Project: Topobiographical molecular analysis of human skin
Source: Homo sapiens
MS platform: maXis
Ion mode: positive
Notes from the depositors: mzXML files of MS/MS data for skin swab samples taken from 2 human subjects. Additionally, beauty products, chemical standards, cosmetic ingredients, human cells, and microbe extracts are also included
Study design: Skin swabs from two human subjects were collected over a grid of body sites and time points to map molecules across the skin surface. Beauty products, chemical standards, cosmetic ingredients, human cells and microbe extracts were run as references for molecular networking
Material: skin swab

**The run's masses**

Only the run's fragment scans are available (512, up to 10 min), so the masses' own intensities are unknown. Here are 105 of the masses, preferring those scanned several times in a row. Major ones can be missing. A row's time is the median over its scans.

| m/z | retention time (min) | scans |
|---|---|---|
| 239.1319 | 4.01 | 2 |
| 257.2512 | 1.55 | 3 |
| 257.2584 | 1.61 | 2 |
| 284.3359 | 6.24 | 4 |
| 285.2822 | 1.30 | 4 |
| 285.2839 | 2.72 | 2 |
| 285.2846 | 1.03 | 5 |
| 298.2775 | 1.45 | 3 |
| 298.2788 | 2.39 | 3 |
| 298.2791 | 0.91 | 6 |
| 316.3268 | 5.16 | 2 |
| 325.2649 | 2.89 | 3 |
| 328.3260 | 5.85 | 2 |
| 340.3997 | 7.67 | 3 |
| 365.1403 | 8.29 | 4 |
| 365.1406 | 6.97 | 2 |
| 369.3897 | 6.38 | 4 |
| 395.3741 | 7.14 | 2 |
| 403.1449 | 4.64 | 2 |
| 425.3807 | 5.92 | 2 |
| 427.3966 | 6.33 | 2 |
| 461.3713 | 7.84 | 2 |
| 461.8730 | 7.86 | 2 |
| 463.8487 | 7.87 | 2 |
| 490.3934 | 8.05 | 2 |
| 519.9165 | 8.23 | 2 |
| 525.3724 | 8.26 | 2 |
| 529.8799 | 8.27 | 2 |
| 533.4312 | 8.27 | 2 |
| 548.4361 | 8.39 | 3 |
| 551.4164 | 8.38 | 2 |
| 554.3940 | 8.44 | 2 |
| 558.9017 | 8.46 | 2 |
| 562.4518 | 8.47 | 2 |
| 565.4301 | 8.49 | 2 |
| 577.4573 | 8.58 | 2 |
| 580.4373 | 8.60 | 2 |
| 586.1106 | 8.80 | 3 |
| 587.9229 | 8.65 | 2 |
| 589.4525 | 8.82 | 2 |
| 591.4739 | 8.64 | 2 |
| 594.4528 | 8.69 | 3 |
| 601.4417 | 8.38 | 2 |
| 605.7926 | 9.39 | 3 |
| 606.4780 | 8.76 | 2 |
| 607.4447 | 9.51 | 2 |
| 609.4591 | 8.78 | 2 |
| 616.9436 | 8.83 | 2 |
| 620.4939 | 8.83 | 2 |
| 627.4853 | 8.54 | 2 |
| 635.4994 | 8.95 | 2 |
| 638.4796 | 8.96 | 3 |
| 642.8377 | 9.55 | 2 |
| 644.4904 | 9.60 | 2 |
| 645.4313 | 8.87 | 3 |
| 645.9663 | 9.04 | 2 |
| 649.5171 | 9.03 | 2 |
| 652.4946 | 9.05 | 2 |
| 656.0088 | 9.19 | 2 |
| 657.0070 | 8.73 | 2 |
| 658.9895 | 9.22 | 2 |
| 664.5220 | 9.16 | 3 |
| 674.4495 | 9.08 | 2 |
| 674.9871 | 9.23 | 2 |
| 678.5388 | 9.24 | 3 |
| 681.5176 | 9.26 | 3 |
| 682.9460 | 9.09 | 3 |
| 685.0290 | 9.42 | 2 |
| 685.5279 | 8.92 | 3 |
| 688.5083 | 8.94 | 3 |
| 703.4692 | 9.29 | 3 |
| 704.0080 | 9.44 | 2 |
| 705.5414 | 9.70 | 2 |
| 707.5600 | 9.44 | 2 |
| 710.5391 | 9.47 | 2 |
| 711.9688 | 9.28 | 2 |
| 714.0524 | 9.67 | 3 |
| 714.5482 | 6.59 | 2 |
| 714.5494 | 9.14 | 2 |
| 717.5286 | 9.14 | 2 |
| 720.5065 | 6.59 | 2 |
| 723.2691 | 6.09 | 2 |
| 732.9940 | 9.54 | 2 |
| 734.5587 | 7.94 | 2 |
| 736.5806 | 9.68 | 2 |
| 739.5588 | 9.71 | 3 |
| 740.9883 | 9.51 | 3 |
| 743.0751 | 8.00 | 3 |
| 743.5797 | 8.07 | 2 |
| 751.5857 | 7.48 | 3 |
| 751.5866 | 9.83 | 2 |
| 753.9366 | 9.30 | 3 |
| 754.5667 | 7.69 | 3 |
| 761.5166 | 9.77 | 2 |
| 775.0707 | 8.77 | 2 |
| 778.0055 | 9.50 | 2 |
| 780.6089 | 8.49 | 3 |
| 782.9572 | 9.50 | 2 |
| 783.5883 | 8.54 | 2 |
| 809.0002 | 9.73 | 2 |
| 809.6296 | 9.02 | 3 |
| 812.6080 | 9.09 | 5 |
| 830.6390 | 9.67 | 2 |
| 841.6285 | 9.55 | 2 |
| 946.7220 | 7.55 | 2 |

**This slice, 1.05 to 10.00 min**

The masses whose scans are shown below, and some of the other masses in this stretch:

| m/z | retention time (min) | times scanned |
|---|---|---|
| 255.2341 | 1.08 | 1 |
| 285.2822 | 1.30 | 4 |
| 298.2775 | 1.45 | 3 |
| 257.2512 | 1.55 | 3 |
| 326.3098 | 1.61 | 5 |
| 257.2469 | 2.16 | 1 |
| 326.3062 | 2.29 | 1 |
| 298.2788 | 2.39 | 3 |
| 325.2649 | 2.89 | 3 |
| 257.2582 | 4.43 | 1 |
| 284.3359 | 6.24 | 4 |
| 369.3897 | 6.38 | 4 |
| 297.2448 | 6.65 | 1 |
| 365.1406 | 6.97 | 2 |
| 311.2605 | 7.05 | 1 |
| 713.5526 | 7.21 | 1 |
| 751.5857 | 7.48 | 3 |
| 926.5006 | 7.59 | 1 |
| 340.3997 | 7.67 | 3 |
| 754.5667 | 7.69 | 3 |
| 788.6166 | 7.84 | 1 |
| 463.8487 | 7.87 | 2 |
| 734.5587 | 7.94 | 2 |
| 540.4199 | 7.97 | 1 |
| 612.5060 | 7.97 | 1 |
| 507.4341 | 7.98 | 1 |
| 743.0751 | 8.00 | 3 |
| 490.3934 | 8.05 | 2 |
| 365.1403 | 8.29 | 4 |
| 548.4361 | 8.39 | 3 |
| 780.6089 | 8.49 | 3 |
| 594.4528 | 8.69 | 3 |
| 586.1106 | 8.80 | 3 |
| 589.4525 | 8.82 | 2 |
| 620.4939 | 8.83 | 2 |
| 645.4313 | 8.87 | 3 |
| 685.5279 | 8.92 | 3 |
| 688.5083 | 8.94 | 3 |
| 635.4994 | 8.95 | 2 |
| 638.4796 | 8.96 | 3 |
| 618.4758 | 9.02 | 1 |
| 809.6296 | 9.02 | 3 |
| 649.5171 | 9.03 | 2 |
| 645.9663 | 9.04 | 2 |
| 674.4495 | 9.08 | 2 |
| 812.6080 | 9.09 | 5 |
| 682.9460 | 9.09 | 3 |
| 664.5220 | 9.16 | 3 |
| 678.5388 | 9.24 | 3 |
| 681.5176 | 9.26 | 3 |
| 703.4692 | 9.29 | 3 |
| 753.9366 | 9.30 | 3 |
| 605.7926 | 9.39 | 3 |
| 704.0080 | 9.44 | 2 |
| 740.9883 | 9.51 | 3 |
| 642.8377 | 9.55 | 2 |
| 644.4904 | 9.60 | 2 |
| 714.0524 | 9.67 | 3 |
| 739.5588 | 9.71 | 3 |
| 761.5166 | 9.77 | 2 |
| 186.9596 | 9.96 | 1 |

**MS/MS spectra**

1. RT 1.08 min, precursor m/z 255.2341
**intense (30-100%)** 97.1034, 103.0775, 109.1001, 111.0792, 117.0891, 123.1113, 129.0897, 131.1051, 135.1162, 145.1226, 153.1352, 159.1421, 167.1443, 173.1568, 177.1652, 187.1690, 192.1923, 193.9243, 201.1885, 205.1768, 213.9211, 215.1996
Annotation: Losses from the precursor: C5H8 to 187.1690. Best ion formula, uncertain: C16H31O2+. A better scan would help confirm this.

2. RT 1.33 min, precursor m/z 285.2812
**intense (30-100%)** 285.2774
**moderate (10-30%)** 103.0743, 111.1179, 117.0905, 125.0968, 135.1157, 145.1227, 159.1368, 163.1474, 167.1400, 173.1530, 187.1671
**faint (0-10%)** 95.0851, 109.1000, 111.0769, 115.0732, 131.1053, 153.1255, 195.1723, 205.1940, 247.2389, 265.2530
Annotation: Assigned product ions: 159.1368 C9H19O2+, 145.1227 C8H17O2+, 125.0968 C8H13O+, 117.0905 C6H13O2+, 111.1179 C8H15+, 103.0743 C5H11O2+. [M+H]+ of C18H36O2; a weak lead is Methyl heptadecanoate, CCCCCCCCCCCCCCCCC(=O)OC or something close to it. Estimated probability 0.58.

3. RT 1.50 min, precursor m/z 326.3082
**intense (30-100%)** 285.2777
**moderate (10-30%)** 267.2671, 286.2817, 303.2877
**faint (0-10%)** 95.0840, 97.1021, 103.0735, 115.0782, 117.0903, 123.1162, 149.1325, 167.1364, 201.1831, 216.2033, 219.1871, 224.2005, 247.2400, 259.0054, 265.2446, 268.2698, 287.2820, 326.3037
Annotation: Assigned product ions: 285.2777 C18H37O2+, 267.2671 C18H35O+, 103.0735 C5H11O2+. Best ion formula, uncertain: C20H40NO2+. Estimated probability 0.69.

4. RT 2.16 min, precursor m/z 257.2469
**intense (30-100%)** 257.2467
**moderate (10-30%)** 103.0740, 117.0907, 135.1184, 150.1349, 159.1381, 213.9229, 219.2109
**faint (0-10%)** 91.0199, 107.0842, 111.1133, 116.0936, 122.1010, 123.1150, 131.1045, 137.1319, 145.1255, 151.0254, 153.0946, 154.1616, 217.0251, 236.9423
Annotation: Peaks explained: 159.1381 C9H19O2+, 103.0740 C5H11O2+. Ion formula C16H33O2+; adduct and structure open.

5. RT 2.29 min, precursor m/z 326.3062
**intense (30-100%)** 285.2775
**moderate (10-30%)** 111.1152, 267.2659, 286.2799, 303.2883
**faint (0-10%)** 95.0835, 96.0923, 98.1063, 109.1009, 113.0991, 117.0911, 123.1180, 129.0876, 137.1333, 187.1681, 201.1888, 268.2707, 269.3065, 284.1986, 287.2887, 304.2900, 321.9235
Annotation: Fragment formulas: 285.2775 C18H37O2+, 267.2659 C18H35O+, 111.1152 C8H15+. Best ion formula, uncertain: C20H40NO2+. Estimated probability 0.69.

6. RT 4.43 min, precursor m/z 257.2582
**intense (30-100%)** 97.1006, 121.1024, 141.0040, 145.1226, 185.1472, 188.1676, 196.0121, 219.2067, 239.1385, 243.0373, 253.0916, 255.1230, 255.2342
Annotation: Ion formula C15H33N2O+; adduct and structure open. A better scan would help confirm this.

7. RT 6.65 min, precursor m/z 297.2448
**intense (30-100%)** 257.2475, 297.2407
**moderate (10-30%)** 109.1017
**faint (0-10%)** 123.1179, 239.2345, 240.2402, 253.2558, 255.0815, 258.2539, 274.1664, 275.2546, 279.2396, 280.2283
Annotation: Losses from the precursor: CO2 to 253.2558. Best ion formula, uncertain: C18H33O3+. A better scan would help confirm this. Estimated probability 0.75.

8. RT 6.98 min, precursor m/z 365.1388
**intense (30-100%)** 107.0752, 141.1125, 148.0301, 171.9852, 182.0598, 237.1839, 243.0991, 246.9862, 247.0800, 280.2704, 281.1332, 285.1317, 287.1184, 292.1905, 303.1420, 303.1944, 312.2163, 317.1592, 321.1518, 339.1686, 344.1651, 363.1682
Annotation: Best ion formula, uncertain: C20H22NaO5+. Another ion of the same compound would help confirm this.

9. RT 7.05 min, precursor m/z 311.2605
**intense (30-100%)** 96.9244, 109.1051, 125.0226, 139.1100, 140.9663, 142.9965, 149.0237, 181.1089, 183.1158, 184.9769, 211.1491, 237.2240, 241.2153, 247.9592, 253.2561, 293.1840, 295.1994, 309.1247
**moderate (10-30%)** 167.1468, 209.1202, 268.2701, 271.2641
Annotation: Best ion formula, uncertain: C19H35O3+. A better scan would help confirm this.

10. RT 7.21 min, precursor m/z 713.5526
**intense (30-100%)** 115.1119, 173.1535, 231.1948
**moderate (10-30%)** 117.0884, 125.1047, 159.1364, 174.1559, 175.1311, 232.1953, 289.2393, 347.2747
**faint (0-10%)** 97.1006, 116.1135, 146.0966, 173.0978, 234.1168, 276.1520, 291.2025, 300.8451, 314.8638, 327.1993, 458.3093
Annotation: Best ion formula, uncertain: C36H77N2O11+. Another ion of the same compound would help confirm this. Estimated probability 0.54.

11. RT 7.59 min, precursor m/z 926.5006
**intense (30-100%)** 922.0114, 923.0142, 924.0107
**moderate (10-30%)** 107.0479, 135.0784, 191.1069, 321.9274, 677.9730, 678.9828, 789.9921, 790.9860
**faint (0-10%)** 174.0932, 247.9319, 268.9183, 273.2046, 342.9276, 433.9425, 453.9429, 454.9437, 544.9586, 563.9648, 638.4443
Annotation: Best ion formula, uncertain: C47H76NO17+. A better scan would help confirm this. Much of the strong signal is not assigned to this ion.

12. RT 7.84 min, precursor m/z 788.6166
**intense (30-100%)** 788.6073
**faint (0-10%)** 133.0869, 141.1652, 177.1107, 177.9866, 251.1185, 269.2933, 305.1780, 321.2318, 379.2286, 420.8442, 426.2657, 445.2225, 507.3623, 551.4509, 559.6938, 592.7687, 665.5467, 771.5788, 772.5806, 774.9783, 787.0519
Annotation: Best ion formula, uncertain: C40H86NO13+. A better scan would help confirm this. Estimated probability 0.83.

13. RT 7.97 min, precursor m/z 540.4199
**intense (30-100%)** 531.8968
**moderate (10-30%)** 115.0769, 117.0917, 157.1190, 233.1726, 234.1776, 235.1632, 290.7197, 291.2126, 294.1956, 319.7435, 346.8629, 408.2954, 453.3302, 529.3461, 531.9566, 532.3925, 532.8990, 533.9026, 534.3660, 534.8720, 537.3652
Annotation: Best ion formula, uncertain: C29H59NNaO6+. Another ion of the same compound would help confirm this. Much of the strong signal is not assigned to this ion.

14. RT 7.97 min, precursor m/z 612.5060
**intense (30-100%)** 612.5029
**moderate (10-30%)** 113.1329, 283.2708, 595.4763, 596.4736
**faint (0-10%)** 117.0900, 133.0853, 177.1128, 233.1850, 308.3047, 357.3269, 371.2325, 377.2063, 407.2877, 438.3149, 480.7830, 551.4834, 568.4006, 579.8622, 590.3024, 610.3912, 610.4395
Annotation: Losses from the precursor: NH3 to 595.4763. Assigned product ions: 595.4763 C32H67O9+, 113.1329 C8H17+. Best ion formula, uncertain: C32H70NO9+.

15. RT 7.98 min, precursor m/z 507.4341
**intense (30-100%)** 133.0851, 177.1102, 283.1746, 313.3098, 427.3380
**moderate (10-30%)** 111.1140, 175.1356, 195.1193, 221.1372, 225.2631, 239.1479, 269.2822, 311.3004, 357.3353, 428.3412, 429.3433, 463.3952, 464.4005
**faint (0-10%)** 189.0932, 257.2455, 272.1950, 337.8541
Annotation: Best ion formula, uncertain: C27H59N2O6+. Another ion of the same compound would help confirm this.

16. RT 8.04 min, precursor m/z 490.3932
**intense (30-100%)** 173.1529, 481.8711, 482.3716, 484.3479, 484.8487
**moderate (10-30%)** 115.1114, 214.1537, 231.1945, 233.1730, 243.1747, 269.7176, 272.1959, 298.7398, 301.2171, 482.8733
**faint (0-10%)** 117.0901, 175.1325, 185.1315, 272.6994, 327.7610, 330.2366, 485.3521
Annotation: Best ion formula, uncertain: C30H52NO4+. A better scan would help confirm this. Much of the strong signal is not assigned to this ion.

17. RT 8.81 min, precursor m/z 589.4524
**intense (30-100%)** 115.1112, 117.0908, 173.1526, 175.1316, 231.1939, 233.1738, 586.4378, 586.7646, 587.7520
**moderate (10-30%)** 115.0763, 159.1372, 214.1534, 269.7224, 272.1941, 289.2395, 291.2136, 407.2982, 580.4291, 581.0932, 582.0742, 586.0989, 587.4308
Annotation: Best ion formula, uncertain: C32H62NO8+. What was isolated is the M+1 isotope of that ion. Estimated probability 0.51.

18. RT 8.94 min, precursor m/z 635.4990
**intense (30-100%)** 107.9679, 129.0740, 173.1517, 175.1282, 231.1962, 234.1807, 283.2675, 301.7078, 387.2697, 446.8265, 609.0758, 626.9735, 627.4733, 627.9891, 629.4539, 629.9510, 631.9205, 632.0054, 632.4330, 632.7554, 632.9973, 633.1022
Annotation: Best ion formula, uncertain: C37H67N2O6+. Another ion of the same compound would help confirm this.

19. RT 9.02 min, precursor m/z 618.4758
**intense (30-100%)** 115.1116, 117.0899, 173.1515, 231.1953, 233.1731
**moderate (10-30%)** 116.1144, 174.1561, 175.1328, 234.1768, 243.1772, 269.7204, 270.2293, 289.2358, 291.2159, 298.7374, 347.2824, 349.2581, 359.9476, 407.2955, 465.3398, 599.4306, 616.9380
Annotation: Best ion formula, uncertain: C34H66NO8+. What was isolated is the M+2 isotope of that ion. Estimated probability 0.63.

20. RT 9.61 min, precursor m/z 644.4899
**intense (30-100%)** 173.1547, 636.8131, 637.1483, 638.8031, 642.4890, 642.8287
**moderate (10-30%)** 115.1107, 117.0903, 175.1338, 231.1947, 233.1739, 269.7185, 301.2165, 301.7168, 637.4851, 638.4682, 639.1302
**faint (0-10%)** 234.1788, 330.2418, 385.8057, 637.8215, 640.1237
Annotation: Best ion formula, uncertain: C36H68NO8+. What was isolated is the M+2 isotope of that ion.

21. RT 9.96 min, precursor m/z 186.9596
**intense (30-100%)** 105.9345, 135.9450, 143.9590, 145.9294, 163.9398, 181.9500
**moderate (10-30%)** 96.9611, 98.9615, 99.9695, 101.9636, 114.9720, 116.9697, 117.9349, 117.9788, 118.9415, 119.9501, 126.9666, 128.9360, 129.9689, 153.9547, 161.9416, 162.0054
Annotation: Likely inorganic or metal-containing ion. Estimated probability 0.80.

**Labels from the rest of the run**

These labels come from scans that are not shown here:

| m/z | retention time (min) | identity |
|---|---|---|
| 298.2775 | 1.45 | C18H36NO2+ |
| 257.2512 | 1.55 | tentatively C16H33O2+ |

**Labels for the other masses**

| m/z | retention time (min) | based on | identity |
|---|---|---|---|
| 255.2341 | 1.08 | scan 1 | tentatively C16H31O2+ |
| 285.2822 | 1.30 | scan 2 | tentatively Methyl heptadecanoate or an isomer, C18H36O2 [M+H]+, often an added standard |
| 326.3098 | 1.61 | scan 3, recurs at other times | tentatively C20H40NO2+ (perhaps background, or a peak's tail) |
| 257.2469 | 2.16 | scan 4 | probably C16H33O2+ |
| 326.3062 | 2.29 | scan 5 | tentatively C20H40NO2+ |
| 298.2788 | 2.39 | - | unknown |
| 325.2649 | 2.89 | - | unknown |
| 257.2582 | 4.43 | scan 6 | probably C15H33N2O+ |
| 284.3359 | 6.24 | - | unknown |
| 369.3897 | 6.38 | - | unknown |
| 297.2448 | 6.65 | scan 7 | tentatively C18H33O3+ |
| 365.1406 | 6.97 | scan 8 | tentatively C20H22NaO5+ |
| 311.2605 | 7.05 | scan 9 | tentatively C19H35O3+ |
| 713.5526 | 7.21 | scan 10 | tentatively C36H77N2O11+ |
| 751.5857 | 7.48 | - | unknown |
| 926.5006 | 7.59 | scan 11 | tentatively C47H76NO17+ (the spectrum may be mixed) |
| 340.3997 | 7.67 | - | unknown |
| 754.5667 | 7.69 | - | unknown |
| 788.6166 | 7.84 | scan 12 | tentatively C40H86NO13+ |
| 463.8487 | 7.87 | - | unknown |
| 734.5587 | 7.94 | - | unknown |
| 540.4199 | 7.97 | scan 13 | tentatively C29H59NNaO6+ (the spectrum may be mixed) |
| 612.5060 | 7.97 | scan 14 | tentatively C32H70NO9+ |
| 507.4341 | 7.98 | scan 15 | tentatively C27H59N2O6+ |
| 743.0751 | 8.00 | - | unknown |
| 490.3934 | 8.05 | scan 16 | tentatively C30H52NO4+ (the spectrum may be mixed) |
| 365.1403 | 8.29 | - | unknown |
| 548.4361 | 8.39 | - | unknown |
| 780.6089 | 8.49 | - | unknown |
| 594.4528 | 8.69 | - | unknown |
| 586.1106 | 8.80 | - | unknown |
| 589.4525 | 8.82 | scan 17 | perhaps an isotope peak of C32H62NO8+ |
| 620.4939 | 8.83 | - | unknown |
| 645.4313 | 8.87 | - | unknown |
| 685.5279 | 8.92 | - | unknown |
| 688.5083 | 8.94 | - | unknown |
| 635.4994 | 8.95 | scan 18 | tentatively C37H67N2O6+ |
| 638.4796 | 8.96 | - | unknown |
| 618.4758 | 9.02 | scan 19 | perhaps an isotope peak of C34H66NO8+ |
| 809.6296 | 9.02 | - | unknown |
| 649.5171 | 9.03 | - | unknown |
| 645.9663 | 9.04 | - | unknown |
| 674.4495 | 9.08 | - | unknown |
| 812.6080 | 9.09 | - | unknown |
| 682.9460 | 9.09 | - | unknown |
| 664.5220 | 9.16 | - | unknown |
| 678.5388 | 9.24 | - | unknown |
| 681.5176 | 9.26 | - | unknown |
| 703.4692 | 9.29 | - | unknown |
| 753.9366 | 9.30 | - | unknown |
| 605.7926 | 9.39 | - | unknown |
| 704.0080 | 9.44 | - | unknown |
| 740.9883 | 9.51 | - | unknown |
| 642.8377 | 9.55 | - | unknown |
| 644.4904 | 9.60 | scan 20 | perhaps an isotope peak of C36H68NO8+ |
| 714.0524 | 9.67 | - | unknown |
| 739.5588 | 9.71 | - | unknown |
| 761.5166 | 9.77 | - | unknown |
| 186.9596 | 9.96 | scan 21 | probably an inorganic or metal-containing ion |